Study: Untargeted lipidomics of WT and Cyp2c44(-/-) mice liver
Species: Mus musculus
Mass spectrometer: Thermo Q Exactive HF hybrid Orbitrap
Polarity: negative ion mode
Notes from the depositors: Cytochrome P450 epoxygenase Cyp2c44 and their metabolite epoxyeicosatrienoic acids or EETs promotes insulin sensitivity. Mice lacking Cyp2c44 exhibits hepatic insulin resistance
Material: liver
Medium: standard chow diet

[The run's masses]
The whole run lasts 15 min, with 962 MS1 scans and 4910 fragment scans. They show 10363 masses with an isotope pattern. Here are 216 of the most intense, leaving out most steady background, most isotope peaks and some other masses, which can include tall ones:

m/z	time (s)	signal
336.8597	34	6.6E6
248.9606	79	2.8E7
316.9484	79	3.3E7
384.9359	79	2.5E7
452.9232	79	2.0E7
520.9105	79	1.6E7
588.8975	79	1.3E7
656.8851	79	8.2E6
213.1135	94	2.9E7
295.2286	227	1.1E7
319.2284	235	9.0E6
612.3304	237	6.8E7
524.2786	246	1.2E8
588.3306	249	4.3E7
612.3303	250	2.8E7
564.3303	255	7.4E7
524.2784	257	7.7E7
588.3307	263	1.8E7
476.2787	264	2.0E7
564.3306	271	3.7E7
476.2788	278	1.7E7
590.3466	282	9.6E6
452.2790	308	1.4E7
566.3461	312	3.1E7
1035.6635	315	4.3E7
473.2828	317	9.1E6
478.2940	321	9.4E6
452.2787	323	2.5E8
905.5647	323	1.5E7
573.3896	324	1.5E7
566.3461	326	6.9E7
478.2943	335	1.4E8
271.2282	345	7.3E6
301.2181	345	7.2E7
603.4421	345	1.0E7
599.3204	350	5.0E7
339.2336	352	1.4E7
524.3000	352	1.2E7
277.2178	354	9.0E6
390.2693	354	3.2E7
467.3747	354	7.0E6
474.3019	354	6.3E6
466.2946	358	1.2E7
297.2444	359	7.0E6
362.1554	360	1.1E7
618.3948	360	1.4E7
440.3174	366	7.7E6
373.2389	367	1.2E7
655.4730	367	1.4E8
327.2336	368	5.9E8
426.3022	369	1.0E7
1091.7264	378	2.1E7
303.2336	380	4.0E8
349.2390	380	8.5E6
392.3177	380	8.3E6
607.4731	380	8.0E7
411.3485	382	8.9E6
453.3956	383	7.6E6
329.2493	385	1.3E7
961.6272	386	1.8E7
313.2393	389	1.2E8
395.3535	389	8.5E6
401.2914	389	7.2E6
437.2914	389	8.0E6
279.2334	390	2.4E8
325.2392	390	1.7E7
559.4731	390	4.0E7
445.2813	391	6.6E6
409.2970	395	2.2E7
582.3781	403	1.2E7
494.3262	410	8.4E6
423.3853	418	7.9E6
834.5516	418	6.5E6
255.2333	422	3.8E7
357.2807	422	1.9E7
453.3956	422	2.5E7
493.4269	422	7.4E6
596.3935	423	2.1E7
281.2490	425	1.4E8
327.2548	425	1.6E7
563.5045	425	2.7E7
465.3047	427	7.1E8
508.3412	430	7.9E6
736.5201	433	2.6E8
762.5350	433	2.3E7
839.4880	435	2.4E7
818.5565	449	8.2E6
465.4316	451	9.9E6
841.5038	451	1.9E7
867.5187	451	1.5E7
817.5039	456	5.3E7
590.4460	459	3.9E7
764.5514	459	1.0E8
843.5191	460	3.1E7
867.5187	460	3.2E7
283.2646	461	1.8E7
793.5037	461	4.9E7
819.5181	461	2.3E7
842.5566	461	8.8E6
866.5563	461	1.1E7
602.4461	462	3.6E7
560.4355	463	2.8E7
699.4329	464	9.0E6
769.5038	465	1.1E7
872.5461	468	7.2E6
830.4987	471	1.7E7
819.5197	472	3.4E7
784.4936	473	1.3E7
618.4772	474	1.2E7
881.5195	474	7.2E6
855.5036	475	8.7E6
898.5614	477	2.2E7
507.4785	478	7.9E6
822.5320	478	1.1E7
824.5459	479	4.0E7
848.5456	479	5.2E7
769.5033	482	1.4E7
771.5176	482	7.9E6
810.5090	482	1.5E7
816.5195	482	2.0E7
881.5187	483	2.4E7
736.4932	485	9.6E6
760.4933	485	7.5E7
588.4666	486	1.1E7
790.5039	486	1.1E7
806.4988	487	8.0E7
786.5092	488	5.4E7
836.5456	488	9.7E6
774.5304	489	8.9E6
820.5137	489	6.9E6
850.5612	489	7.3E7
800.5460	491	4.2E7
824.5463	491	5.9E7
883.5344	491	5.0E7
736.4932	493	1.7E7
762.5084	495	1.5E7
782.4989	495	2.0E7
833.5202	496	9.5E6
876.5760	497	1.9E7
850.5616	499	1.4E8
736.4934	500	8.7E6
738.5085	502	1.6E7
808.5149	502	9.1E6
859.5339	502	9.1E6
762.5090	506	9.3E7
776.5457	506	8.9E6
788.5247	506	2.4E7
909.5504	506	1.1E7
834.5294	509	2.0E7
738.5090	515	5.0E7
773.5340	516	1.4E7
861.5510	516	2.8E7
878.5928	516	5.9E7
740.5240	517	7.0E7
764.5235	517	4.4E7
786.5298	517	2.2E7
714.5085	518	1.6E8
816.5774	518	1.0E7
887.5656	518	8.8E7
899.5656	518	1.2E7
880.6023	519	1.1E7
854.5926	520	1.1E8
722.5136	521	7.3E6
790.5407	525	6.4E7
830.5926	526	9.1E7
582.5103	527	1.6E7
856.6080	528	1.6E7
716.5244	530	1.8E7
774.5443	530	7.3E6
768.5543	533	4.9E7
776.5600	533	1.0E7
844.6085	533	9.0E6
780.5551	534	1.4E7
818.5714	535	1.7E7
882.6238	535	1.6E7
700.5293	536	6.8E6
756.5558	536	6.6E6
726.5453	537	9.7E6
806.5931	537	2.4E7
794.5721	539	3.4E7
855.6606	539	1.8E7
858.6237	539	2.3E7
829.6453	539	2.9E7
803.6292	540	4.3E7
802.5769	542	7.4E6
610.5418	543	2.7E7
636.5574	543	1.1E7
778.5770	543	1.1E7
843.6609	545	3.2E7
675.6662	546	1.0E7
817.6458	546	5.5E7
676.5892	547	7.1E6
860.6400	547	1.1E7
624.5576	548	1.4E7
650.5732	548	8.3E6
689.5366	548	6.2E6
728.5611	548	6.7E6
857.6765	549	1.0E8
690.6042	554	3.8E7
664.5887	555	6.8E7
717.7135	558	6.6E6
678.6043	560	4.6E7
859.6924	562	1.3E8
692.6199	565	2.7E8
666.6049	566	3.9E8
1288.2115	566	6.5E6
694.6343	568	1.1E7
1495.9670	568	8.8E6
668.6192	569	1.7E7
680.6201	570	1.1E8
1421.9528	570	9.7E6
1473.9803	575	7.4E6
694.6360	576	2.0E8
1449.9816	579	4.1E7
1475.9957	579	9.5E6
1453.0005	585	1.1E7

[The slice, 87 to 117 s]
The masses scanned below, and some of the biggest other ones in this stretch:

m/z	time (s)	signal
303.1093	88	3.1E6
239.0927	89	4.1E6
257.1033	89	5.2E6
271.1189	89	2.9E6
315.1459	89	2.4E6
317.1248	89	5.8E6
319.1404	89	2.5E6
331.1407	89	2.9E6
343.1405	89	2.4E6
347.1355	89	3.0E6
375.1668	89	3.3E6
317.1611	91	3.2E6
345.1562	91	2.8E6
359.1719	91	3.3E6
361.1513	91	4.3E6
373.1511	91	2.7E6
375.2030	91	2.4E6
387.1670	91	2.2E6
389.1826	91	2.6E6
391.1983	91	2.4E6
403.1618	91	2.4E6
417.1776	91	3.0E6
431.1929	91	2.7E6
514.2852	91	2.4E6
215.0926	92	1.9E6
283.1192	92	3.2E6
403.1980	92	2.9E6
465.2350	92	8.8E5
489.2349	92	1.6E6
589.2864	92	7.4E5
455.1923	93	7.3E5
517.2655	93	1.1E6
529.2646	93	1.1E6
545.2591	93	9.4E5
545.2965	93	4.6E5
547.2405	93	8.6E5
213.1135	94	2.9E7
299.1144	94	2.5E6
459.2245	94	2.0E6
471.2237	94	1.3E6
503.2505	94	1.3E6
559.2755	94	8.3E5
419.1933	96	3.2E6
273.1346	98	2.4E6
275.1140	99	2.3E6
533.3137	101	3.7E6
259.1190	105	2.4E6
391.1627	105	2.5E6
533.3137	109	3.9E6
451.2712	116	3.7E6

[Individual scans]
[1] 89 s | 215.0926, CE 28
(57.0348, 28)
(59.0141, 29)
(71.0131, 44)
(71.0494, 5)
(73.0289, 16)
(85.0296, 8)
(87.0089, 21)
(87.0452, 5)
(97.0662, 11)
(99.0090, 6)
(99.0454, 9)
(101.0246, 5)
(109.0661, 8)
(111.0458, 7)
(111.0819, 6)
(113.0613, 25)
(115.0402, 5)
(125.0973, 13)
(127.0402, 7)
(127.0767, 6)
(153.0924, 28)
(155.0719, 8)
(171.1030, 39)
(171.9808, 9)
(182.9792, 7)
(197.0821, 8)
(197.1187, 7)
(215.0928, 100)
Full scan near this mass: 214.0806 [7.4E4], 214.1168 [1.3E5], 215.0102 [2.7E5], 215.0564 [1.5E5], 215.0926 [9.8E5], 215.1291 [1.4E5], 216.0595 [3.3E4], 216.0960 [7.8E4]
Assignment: Composition C10H15O5-; not identified further. Estimated probability 1.00.
Peak formulas, by exact mass: 57.0348: C3H5O-; 59.0141: C2H3O2-; 71.0131: C3H3O2-; 71.0494: C4H7O-; 73.0289: C3H5O2-; 85.0296: C4H5O2-; 87.0089: C3H3O3-; 87.0452: C4H7O2-; 97.0662: C6H9O-; 99.0090: C4H3O3-; 99.0454: C5H7O2-; 101.0246: C4H5O3-; 109.0661: C7H9O-; 111.0458: C6H7O2-; 111.0819: C7H11O-; 113.0613: C6H9O2-; 115.0402: C5H7O3-; 125.0973: C8H13O- (C2H2O4 lost); 127.0402: C6H7O3- (C4H8O2 lost); 127.0767: C7H11O2- (C3H4O3 lost); 153.0924: C9H13O2- (CH2O3 lost); 155.0719: C8H11O3- (C2H4O2 lost); 171.1030: C9H15O3- (CO2 lost); 197.0821: C10H13O4- (H2O lost); 215.0928: precursor

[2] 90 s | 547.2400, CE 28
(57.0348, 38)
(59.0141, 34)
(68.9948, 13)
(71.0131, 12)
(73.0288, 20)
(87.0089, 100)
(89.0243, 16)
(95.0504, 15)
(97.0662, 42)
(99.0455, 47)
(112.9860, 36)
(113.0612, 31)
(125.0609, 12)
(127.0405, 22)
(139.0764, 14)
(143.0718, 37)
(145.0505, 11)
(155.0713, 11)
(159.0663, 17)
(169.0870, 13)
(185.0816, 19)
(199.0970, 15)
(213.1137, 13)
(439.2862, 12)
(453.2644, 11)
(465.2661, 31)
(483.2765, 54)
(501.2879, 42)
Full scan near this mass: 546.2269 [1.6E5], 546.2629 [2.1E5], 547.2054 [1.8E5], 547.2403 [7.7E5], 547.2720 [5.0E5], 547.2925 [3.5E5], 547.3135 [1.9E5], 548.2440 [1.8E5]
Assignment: Best ion formula, uncertain: C25H39O13-. Estimated probability 0.63. The spectrum may be mixed.
Peak formulas, by exact mass: 57.0348: C3H5O-; 59.0141: C2H3O2-; 71.0131: C3H3O2-; 73.0288: C3H5O2-; 87.0089: C3H3O3-; 89.0243: C3H5O3-; 95.0504: C6H7O-; 97.0662: C6H9O-; 99.0455: C5H7O2-; 113.0612: C6H9O2-; 125.0609: C7H9O2-; 127.0405: C6H7O3-; 139.0764: C8H11O2-; 143.0718: C7H11O3-; 145.0505: C6H9O4-; 155.0713: C8H11O3-; 159.0663: C7H11O4-; 169.0870: C9H13O3-; 185.0816: C9H13O4-; 199.0970: C10H15O4-; 213.1137: C11H17O4-

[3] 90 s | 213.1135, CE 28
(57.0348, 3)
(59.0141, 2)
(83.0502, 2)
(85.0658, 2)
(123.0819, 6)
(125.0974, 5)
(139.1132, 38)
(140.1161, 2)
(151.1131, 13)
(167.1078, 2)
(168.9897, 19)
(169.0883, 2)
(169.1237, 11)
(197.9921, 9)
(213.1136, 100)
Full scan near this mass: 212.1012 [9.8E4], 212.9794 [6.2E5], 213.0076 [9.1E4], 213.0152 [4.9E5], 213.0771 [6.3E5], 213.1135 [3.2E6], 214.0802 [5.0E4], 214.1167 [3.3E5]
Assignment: Composition C11H17O4-; not identified further. Estimated probability 1.00.
Peak formulas, by exact mass: 57.0348: C3H5O-; 59.0141: C2H3O2-; 83.0502: C5H7O-; 85.0658: C5H9O-; 123.0819: C8H11O- (C3H6O3 lost); 125.0974: C8H13O- (C3H4O3 lost); 139.1132: C9H15O- (C2H2O3 lost); 151.1131: C10H15O- (CH2O3 lost); 167.1078: C10H15O2- (CH2O2 lost); 169.0883: C9H13O3- (C2H4O lost); 169.1237: C10H17O2- (CO2 lost); 213.1136: precursor

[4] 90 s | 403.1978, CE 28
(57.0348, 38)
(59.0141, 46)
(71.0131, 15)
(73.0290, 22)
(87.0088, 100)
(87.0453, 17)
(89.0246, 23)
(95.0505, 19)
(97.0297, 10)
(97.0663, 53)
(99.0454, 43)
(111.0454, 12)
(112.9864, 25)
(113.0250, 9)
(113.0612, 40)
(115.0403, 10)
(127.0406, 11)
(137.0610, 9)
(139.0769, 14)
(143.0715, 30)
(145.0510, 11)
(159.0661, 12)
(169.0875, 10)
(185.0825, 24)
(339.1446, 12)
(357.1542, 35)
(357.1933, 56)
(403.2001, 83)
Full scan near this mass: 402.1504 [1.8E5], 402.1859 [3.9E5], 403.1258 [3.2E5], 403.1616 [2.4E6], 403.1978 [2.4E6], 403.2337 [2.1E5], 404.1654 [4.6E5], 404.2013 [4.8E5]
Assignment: Best ion formula, uncertain: C19H31O9-. Estimated probability 0.81. The spectrum may be mixed.
Peak formulas, by exact mass: 57.0348: C3H5O-; 59.0141: C2H3O2-; 71.0131: C3H3O2-; 73.0290: C3H5O2-; 87.0088: C3H3O3-; 87.0453: C4H7O2-; 89.0246: C3H5O3-; 95.0505: C6H7O-; 97.0297: C5H5O2-; 97.0663: C6H9O-; 99.0454: C5H7O2-; 111.0454: C6H7O2-; 113.0250: C5H5O3-; 113.0612: C6H9O2-; 115.0403: C5H7O3-; 127.0406: C6H7O3-; 137.0610: C8H9O2-; 139.0769: C8H11O2-; 143.0715: C7H11O3-; 145.0510: C6H9O4-; 159.0661: C7H11O4-; 169.0875: C9H13O3-; 185.0825: C9H13O4-; 339.1446: C17H23O7-; 357.1933: C18H29O7- (CH2O2 lost); 403.2001: precursor

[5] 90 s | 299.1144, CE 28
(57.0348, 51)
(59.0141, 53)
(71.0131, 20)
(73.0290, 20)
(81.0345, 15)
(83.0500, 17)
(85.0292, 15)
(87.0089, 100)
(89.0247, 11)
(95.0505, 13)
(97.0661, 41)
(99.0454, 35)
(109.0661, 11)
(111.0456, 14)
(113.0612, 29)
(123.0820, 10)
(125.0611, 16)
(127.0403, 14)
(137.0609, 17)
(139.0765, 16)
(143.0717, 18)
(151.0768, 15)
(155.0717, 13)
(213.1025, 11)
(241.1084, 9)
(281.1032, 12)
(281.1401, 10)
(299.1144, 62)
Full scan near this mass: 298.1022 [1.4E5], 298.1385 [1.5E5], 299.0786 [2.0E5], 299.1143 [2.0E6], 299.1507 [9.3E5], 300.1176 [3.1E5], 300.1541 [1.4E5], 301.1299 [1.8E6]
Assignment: Composition C14H19O7-; not identified further. Estimated probability 0.97.
Peak formulas, by exact mass: 57.0348: C3H5O-; 59.0141: C2H3O2-; 71.0131: C3H3O2-; 73.0290: C3H5O2-; 81.0345: C5H5O-; 83.0500: C5H7O-; 85.0292: C4H5O2-; 87.0089: C3H3O3-; 89.0247: C3H5O3-; 95.0505: C6H7O-; 97.0661: C6H9O-; 99.0454: C5H7O2-; 109.0661: C7H9O-; 111.0456: C6H7O2-; 113.0612: C6H9O2-; 123.0820: C8H11O-; 125.0611: C7H9O2-; 127.0403: C6H7O3-; 137.0609: C8H9O2-; 139.0765: C8H11O2-; 143.0717: C7H11O3-; 151.0768: C9H11O2-; 155.0717: C8H11O3-; 241.1084: C12H17O5- (C2H2O2 lost); 281.1032: C14H17O6- (H2O lost); 299.1144: precursor

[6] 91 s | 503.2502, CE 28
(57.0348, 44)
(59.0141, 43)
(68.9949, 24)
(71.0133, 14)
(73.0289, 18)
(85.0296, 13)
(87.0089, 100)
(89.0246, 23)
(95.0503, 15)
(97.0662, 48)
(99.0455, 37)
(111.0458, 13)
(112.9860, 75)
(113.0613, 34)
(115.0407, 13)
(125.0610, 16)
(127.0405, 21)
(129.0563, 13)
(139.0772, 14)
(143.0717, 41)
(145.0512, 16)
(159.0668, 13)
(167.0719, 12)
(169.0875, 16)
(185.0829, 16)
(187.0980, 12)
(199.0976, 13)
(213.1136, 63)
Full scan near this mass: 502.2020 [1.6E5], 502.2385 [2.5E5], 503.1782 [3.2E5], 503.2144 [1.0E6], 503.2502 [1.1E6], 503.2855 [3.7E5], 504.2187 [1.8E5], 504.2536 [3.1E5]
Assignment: Best ion formula, uncertain: C24H39O11-. Estimated probability 0.63. The spectrum may be mixed.
Peak formulas, by exact mass: 57.0348: C3H5O-; 59.0141: C2H3O2-; 71.0133: C3H3O2-; 73.0289: C3H5O2-; 85.0296: C4H5O2-; 87.0089: C3H3O3-; 89.0246: C3H5O3-; 95.0503: C6H7O-; 97.0662: C6H9O-; 99.0455: C5H7O2-; 111.0458: C6H7O2-; 113.0613: C6H9O2-; 115.0407: C5H7O3-; 125.0610: C7H9O2-; 127.0405: C6H7O3-; 129.0563: C6H9O3-; 139.0772: C8H11O2-; 143.0717: C7H11O3-; 145.0512: C6H9O4-; 159.0668: C7H11O4-; 167.0719: C9H11O3-; 169.0875: C9H13O3-; 185.0829: C9H13O4-; 187.0980: C9H15O4-; 199.0976: C10H15O4-; 213.1136: C11H17O4-

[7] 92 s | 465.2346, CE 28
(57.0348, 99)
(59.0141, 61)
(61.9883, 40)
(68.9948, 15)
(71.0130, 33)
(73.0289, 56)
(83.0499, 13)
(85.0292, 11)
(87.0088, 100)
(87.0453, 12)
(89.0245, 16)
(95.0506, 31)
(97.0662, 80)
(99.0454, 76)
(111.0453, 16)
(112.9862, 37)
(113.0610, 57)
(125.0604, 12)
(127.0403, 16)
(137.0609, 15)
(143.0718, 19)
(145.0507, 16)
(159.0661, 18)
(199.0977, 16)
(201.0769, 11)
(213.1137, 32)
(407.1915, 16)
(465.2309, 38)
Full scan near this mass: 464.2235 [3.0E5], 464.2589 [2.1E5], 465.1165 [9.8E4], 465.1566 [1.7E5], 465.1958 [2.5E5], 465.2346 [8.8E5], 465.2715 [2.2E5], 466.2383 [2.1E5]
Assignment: Fragments with one fitting formula: 143.0718 C7H11O3-, 127.0403 C6H7O3-, 113.0610 C6H9O2-, 111.0453 C6H7O2-, 99.0454 C5H7O2-, 97.0662 C6H9O-, 95.0506 C6H7O-, 89.0245 C3H5O3-, 87.0453 C4H7O2-, 87.0088 C3H3O3-, 85.0292 C4H5O2-, 59.0141 C2H3O2-, 57.0348 C3H5O-. Often a marker: 89.0245 (lactate); isomers are possible. Formula: undetermined. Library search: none.

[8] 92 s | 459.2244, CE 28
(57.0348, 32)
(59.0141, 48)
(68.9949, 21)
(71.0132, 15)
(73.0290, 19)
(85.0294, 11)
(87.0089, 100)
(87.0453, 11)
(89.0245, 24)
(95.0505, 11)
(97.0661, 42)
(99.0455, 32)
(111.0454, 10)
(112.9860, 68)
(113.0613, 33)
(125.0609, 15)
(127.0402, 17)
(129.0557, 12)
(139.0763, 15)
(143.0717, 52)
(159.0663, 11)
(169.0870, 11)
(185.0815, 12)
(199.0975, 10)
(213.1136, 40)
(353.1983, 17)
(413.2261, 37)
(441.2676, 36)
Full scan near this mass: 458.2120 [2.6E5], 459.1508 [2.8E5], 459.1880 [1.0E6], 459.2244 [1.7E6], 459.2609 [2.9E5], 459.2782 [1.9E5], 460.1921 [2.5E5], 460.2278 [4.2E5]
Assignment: Composition C22H35O10-; not identified further. Estimated probability 0.93.
Peak formulas, by exact mass: 57.0348: C3H5O-; 59.0141: C2H3O2-; 71.0132: C3H3O2-; 73.0290: C3H5O2-; 85.0294: C4H5O2-; 87.0089: C3H3O3-; 87.0453: C4H7O2-; 89.0245: C3H5O3-; 95.0505: C6H7O-; 97.0661: C6H9O-; 99.0455: C5H7O2-; 111.0454: C6H7O2-; 113.0613: C6H9O2-; 125.0609: C7H9O2-; 127.0402: C6H7O3-; 129.0557: C6H9O3-; 139.0763: C8H11O2-; 143.0717: C7H11O3-; 159.0663: C7H11O4-; 169.0870: C9H13O3-; 185.0815: C9H13O4-; 199.0975: C10H15O4-; 213.1136: C11H17O4-; 353.1983: C19H29O6-

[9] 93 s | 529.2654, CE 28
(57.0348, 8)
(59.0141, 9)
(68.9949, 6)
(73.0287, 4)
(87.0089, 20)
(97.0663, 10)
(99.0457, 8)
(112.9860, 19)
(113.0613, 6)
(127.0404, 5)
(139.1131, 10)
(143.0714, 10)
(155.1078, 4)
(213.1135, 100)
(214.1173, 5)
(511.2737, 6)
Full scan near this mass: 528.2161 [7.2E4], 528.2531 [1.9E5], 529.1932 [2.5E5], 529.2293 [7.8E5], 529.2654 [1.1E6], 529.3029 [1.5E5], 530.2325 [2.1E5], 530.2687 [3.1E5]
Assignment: Fragments with one fitting formula: 143.0714 C7H11O3-, 139.1131 C9H15O-, 113.0613 C6H9O2-, 99.0457 C5H7O2-, 97.0663 C6H9O-, 87.0089 C3H3O3-, 59.0141 C2H3O2-, 57.0348 C3H5O-. Formula: undetermined. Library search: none. The spectrum may be mixed.

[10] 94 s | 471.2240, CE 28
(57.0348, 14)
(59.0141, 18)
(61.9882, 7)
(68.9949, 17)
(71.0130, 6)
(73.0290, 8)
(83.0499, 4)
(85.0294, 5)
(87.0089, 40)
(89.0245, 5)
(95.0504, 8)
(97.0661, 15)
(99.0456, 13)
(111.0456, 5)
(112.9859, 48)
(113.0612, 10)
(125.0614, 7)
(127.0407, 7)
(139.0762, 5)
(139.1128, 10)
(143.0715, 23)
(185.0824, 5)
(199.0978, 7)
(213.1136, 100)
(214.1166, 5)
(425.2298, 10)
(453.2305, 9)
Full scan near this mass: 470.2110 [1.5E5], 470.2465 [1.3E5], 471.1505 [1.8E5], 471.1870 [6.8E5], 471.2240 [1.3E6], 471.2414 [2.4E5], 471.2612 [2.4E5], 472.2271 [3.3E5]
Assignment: Composition C23H35O10-; not identified further. Another ion of the same compound would help confirm this. Estimated probability 0.91.
Peak formulas, by exact mass: 57.0348: C3H5O-; 59.0141: C2H3O2-; 71.0130: C3H3O2-; 73.0290: C3H5O2-; 83.0499: C5H7O-; 85.0294: C4H5O2-; 87.0089: C3H3O3-; 89.0245: C3H5O3-; 95.0504: C6H7O-; 97.0661: C6H9O-; 99.0456: C5H7O2-; 111.0456: C6H7O2-; 113.0612: C6H9O2-; 125.0614: C7H9O2-; 127.0407: C6H7O3-; 139.0762: C8H11O2-; 139.1128: C9H15O-; 143.0715: C7H11O3-; 185.0824: C9H13O4-; 199.0978: C10H15O4-; 213.1136: C11H17O4-

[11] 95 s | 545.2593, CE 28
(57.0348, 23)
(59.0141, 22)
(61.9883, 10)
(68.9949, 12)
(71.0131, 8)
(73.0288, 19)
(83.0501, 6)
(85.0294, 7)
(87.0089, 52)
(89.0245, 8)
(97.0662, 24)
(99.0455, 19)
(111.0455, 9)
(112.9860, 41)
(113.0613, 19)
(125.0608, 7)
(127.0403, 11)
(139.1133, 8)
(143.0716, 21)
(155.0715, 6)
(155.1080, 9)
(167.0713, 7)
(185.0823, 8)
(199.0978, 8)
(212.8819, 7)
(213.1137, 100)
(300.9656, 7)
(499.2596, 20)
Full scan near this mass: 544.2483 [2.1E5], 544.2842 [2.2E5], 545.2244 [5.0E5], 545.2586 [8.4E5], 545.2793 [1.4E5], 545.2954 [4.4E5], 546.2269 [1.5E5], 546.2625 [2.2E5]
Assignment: Fragments with one fitting formula: 155.1080 C9H15O2-, 155.0715 C8H11O3-, 143.0716 C7H11O3-, 139.1133 C9H15O-, 127.0403 C6H7O3-, 125.0608 C7H9O2-, 113.0613 C6H9O2-, 111.0455 C6H7O2-, 99.0455 C5H7O2-, 97.0662 C6H9O-, 89.0245 C3H5O3-, 87.0089 C3H3O3-, 85.0294 C4H5O2-, 83.0501 C5H7O-, 59.0141 C2H3O2-, 57.0348 C3H5O-. Formula: undetermined. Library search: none. The spectrum may be mixed.

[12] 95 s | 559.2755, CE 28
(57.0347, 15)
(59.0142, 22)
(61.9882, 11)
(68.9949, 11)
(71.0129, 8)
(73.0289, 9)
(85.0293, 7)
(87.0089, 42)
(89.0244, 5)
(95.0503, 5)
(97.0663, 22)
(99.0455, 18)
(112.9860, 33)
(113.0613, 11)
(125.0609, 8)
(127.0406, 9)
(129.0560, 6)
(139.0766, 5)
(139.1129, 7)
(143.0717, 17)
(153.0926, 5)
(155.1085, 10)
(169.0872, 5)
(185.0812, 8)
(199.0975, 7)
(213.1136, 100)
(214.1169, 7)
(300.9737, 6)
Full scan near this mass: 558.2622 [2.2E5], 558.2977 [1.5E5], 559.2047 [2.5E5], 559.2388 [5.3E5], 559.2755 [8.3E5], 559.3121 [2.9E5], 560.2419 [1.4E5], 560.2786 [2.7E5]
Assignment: Fragments with one fitting formula: 155.1085 C9H15O2-, 143.0717 C7H11O3-, 139.1129 C9H15O-, 129.0560 C6H9O3-, 127.0406 C6H7O3-, 125.0609 C7H9O2-, 113.0613 C6H9O2-, 99.0455 C5H7O2-, 97.0663 C6H9O-, 89.0244 C3H5O3-, 87.0089 C3H3O3-, 85.0293 C4H5O2-, 59.0142 C2H3O2-, 57.0347 C3H5O-. Formula: undetermined. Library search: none. The spectrum may be mixed.

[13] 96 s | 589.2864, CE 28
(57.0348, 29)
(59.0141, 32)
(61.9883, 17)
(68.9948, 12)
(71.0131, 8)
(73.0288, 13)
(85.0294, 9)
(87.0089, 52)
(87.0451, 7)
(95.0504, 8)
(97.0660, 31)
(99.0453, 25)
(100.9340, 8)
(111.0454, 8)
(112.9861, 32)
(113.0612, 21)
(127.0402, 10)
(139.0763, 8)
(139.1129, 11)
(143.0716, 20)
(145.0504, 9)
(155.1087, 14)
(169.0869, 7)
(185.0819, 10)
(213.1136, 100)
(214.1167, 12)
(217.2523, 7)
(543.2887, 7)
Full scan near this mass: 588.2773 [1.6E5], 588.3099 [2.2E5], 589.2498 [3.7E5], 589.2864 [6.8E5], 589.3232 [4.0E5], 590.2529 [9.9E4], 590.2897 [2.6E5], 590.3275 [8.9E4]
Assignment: Fragments with one fitting formula: 143.0716 C7H11O3-, 139.1129 C9H15O-, 127.0402 C6H7O3-, 113.0612 C6H9O2-, 111.0454 C6H7O2-, 99.0453 C5H7O2-, 97.0660 C6H9O-, 95.0504 C6H7O-, 87.0451 C4H7O2-, 87.0089 C3H3O3-, 85.0294 C4H5O2-, 59.0141 C2H3O2-, 57.0348 C3H5O-. Formula: undetermined. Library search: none. The spectrum may be mixed.

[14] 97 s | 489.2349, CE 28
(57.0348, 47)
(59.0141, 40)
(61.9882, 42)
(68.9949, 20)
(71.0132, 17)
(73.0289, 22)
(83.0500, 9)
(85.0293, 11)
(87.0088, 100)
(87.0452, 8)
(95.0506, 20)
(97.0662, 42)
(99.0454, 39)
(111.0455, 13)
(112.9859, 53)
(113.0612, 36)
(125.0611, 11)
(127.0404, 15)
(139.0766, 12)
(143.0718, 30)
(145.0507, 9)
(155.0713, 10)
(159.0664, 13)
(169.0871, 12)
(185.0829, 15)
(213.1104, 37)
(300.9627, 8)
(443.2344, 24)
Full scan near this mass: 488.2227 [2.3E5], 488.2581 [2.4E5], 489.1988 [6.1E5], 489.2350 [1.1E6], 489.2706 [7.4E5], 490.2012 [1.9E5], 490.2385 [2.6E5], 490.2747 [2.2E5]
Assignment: Composition C23H37O11-; not identified further. Estimated probability 0.98.
Peak formulas, by exact mass: 57.0348: C3H5O-; 59.0141: C2H3O2-; 71.0132: C3H3O2-; 73.0289: C3H5O2-; 83.0500: C5H7O-; 85.0293: C4H5O2-; 87.0088: C3H3O3-; 87.0452: C4H7O2-; 95.0506: C6H7O-; 97.0662: C6H9O-; 99.0454: C5H7O2-; 111.0455: C6H7O2-; 113.0612: C6H9O2-; 125.0611: C7H9O2-; 127.0404: C6H7O3-; 139.0766: C8H11O2-; 143.0718: C7H11O3-; 145.0507: C6H9O4-; 155.0713: C8H11O3-; 159.0664: C7H11O4-; 169.0871: C9H13O3-; 185.0829: C9H13O4-

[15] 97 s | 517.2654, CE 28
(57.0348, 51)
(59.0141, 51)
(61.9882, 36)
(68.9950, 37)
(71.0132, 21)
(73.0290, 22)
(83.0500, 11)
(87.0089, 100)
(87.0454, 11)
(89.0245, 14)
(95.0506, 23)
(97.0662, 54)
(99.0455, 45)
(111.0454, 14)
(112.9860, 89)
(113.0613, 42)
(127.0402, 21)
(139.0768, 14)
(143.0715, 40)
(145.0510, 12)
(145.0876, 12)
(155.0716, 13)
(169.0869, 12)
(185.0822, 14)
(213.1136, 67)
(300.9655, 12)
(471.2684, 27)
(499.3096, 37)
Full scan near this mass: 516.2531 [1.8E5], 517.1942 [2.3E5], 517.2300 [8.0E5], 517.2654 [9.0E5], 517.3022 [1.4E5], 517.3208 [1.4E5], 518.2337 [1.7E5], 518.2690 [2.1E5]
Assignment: Best ion formula, uncertain: C25H41O11-. Estimated probability 0.77. The spectrum may be mixed.
Peak formulas, by exact mass: 57.0348: C3H5O-; 59.0141: C2H3O2-; 71.0132: C3H3O2-; 73.0290: C3H5O2-; 83.0500: C5H7O-; 87.0089: C3H3O3-; 87.0454: C4H7O2-; 89.0245: C3H5O3-; 95.0506: C6H7O-; 97.0662: C6H9O-; 99.0455: C5H7O2-; 111.0454: C6H7O2-; 113.0613: C6H9O2-; 127.0402: C6H7O3-; 139.0768: C8H11O2-; 143.0715: C7H11O3-; 145.0510: C6H9O4-; 145.0876: C7H13O3-; 155.0716: C8H11O3-; 169.0869: C9H13O3-; 185.0822: C9H13O4-; 213.1136: C11H17O4-

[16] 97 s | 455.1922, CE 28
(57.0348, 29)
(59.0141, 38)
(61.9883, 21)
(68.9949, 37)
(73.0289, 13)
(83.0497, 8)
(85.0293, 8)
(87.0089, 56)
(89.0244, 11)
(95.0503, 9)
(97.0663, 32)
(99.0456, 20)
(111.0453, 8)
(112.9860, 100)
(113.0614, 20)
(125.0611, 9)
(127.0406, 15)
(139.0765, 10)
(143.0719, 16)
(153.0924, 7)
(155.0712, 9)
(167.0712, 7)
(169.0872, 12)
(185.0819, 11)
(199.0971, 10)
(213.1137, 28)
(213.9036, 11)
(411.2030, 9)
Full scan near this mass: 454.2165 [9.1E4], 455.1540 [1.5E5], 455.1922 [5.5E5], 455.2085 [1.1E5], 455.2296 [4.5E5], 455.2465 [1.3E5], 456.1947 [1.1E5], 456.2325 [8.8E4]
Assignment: Best ion formula, uncertain: C20H32NaO10-. Another ion of the same compound would help confirm this. Estimated probability 0.55. The spectrum may be mixed.
Peak formulas, by exact mass: 57.0348: C3H5O-; 59.0141: C2H3O2-; 73.0289: C3H5O2-; 83.0497: C5H7O-; 85.0293: C4H5O2-; 87.0089: C3H3O3-; 89.0244: C3H5O3-; 95.0503: C6H7O-; 97.0663: C6H9O-; 99.0456: C5H7O2-; 111.0453: C6H7O2-; 112.9860: C2H2NaO4-; 113.0614: C6H9O2-; 125.0611: C7H9O2-; 127.0406: C6H7O3-; 139.0765: C8H11O2-; 143.0719: C7H11O3-; 153.0924: C9H13O2-; 155.0712: C8H11O3-; 167.0712: C9H11O3-; 169.0872: C9H13O3-; 185.0819: C9H13O4-; 199.0971: C10H15O4-; 213.1137: C11H17O4-

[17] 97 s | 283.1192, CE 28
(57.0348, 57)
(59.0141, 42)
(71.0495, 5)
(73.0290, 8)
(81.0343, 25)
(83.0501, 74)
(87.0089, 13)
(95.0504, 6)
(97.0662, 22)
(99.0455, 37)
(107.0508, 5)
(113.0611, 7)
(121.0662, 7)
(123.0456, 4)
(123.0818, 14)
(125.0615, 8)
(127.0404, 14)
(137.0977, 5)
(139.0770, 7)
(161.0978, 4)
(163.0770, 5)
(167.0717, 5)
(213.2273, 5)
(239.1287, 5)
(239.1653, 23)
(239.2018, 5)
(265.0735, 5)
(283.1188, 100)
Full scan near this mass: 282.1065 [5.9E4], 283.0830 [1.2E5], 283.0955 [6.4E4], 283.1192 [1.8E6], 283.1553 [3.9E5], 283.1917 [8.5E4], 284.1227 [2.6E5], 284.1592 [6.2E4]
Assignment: C14H19O6-; most likely C14H20O6 as [M-H]-. No structure assigned. Estimated probability 0.88.
Peak formulas, by exact mass: 57.0348: C3H5O-; 59.0141: C2H3O2-; 71.0495: C4H7O-; 73.0290: C3H5O2-; 81.0343: C5H5O-; 83.0501: C5H7O-; 87.0089: C3H3O3-; 95.0504: C6H7O-; 97.0662: C6H9O-; 99.0455: C5H7O2-; 107.0508: C7H7O-; 113.0611: C6H9O2-; 121.0662: C8H9O-; 123.0456: C7H7O2-; 123.0818: C8H11O-; 125.0615: C7H9O2-; 127.0404: C6H7O3-; 137.0977: C9H13O-; 139.0770: C8H11O2-; 161.0978: C11H13O-; 163.0770: C10H11O2-; 167.0717: C9H11O3-; 239.1287: C13H19O4- (CO2 lost); 283.1188: precursor

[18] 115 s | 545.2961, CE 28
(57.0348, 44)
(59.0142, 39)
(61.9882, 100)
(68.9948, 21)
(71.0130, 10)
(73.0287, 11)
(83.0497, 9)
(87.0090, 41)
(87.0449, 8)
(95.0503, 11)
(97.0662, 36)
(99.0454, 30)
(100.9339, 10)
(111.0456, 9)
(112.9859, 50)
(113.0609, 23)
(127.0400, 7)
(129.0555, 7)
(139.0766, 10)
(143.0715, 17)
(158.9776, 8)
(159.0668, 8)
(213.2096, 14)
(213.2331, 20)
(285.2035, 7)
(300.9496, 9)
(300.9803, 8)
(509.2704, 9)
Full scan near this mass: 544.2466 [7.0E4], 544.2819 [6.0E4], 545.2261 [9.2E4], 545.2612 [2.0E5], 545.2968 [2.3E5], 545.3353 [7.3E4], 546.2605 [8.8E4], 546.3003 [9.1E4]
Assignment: Best ion formula, uncertain: C27H45O11-. Another ion of the same compound would help confirm this. Estimated probability 0.64. The spectrum may be mixed.
Peak formulas, by exact mass: 57.0348: C3H5O-; 59.0142: C2H3O2-; 73.0287: C3H5O2-; 83.0497: C5H7O-; 87.0090: C3H3O3-; 87.0449: C4H7O2-; 95.0503: C6H7O-; 97.0662: C6H9O-; 99.0454: C5H7O2-; 111.0456: C6H7O2-; 113.0609: C6H9O2-; 127.0400: C6H7O3-; 129.0555: C6H9O3-; 139.0766: C8H11O2-; 143.0715: C7H11O3-; 159.0668: C7H11O4-

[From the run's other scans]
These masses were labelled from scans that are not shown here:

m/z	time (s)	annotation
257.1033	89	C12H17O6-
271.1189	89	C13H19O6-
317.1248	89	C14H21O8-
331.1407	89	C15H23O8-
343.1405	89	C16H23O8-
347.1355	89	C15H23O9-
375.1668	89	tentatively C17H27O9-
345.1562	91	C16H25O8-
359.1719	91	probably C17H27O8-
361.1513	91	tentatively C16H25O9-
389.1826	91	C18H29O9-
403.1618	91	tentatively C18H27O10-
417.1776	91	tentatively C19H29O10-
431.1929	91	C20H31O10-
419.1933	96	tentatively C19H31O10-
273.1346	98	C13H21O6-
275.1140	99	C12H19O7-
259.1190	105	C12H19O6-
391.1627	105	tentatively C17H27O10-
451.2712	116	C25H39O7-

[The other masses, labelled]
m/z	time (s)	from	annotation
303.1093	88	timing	probably [M+HCOO]- of the molecule that gives 257.1033 (C12H18O6)
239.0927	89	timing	probably [M-H-H2O]- of the molecule that gives 257.1033 (C12H18O6)
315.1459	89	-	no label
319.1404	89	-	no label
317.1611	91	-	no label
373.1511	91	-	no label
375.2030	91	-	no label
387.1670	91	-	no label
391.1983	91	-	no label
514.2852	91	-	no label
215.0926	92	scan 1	C10H15O5-
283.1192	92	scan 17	probably C14H20O6 [M-H]-
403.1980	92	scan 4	tentatively C19H31O9- (the spectrum may be mixed)
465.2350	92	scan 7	no label
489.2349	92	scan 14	C23H37O11-
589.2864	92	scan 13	no label
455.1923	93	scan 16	tentatively C20H32NaO10- (the spectrum may be mixed)
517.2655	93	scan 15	tentatively C25H41O11- (the spectrum may be mixed)
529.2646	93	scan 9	no label
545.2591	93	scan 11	no label
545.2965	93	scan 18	tentatively C27H45O11- (the spectrum may be mixed)
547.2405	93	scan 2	tentatively C25H39O13- (the spectrum may be mixed)
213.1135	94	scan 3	C11H17O4-
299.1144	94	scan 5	C14H19O7-
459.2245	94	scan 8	C22H35O10-
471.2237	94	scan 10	probably C23H35O10-
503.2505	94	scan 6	tentatively C24H39O11- (the spectrum may be mixed)
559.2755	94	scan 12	no label
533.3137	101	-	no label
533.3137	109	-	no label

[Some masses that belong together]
- At 89 s, 3 masses probably come from one molecule, C12H18O6: 257.1033 [M-H]-, 303.1093 [M+HCOO]- and 239.0927 [M-H-H2O]-.